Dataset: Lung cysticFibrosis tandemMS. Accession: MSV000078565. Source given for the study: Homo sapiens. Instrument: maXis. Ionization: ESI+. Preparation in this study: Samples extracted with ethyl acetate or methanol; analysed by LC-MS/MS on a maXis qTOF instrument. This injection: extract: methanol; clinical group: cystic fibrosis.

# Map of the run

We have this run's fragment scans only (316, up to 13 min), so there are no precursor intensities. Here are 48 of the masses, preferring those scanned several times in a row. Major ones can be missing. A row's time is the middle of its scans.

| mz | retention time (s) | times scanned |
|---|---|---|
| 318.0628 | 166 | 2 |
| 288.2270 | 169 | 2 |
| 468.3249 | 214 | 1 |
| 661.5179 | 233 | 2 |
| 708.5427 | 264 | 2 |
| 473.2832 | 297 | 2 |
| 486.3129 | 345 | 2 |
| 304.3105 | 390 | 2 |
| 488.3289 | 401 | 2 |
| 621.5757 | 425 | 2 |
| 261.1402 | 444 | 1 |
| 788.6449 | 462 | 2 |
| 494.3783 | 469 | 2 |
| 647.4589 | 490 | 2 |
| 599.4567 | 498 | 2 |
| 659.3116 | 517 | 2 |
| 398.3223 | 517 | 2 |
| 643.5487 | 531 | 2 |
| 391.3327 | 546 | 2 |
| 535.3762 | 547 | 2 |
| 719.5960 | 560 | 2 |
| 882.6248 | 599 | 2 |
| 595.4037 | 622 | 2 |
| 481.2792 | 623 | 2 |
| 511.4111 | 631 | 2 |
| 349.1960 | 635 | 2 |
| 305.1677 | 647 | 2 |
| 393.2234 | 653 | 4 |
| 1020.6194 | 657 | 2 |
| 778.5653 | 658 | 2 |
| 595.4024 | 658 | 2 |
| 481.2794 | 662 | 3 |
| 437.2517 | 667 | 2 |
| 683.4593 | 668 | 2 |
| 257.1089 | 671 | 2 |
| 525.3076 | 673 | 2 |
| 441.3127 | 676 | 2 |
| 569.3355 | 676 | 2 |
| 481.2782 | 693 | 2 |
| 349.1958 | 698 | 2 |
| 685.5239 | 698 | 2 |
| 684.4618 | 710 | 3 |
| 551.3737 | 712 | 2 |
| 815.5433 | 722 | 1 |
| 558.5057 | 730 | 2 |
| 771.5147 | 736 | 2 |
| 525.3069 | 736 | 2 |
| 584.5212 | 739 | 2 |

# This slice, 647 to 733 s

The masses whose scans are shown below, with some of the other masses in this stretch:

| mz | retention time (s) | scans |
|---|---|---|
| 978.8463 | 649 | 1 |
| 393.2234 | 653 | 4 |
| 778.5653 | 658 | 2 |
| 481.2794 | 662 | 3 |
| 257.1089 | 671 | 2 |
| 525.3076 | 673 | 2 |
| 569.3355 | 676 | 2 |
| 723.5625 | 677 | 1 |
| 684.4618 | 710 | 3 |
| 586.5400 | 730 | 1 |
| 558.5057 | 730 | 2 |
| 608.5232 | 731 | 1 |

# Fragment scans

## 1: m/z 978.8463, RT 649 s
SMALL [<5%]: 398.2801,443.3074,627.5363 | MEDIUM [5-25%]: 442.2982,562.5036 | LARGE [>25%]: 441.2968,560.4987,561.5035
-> Tentative composition C63H112NO6+. (p = 0.74).
Assigned peaks: 627.5363 = C41H71O4+ | 560.4987 = C36H66NO3+ | 441.2968 = C28H41O4+

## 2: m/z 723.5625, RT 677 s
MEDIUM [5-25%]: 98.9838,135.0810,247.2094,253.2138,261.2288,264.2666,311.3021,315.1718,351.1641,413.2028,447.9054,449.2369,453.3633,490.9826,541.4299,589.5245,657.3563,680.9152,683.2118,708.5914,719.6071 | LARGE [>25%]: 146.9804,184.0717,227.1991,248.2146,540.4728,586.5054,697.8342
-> A weak lead: PC 30:0, C38H76NO8P, [M+NH4]+.

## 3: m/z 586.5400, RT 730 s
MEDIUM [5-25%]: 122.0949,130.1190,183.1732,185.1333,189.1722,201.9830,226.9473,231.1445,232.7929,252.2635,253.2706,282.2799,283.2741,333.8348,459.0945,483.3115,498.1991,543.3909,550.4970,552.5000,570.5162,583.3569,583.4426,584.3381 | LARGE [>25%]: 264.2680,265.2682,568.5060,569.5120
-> Tentative composition C35H72NO5+. (p = 0.80).
Assigned peaks: 552.5000 = C34H66NO4+ | 282.2799 = C18H36NO+ | 264.2680 = C18H34N+ | 185.1333 = C14H17+ | 183.1732 = C12H23O+ | 122.0949 = C8H12N+

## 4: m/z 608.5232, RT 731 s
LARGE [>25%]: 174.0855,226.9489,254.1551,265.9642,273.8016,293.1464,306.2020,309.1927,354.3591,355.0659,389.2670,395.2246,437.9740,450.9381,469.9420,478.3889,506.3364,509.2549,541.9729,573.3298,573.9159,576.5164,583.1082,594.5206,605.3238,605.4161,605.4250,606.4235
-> Tentative composition C35H71NNaO5+. This ion alone may not settle the call.

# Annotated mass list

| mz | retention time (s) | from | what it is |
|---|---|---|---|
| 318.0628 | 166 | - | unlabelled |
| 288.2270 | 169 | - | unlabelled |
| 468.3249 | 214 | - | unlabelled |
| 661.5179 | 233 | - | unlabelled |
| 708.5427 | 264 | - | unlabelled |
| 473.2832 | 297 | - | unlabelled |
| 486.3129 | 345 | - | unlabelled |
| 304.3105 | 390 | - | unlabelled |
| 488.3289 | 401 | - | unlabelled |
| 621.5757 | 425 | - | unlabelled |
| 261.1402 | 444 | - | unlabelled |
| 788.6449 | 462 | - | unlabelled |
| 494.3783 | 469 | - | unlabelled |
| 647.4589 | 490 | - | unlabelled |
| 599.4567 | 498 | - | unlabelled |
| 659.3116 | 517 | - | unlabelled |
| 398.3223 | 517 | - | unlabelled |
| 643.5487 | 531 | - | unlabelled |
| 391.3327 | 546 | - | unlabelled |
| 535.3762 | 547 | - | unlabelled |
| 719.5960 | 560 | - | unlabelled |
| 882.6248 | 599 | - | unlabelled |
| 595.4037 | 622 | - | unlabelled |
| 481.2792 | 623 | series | probably a PEG-type polymer or detergent, one of a series with steps of C2H4O |
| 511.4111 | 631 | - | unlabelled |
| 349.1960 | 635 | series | probably a PEG-type polymer or detergent, one of a series with steps of C2H4O |
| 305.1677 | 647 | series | probably a PEG-type polymer or detergent, one of a series with steps of C2H4O |
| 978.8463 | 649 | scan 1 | tentatively C63H112NO6+ |
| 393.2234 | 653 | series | probably a PEG-type polymer or detergent, one of a series with steps of C2H4O |
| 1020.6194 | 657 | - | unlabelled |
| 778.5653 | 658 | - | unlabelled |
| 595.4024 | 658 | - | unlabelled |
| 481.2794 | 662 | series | probably a PEG-type polymer or detergent, one of a series with steps of C2H4O |
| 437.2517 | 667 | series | probably a PEG-type polymer or detergent, one of a series with steps of C2H4O |
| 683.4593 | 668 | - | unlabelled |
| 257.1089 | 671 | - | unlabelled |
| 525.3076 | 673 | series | probably a PEG-type polymer or detergent, one of a series with steps of C2H4O |
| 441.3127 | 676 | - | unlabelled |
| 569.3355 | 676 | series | probably a PEG-type polymer or detergent, one of a series with steps of C2H4O |
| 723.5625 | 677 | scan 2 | tentatively PC 30:0, C38H76NO8P [M+NH4]+ |
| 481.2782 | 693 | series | probably a PEG-type polymer or detergent, one of a series with steps of C2H4O |
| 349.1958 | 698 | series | probably a PEG-type polymer or detergent, one of a series with steps of C2H4O |
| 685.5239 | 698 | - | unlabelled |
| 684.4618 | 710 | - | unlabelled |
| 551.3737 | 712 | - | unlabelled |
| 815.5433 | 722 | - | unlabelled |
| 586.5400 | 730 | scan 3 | tentatively C35H72NO5+ |
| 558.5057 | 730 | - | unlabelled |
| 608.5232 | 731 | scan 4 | tentatively C35H71NNaO5+ |
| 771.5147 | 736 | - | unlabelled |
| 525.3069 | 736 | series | probably a PEG-type polymer or detergent, one of a series with steps of C2H4O |
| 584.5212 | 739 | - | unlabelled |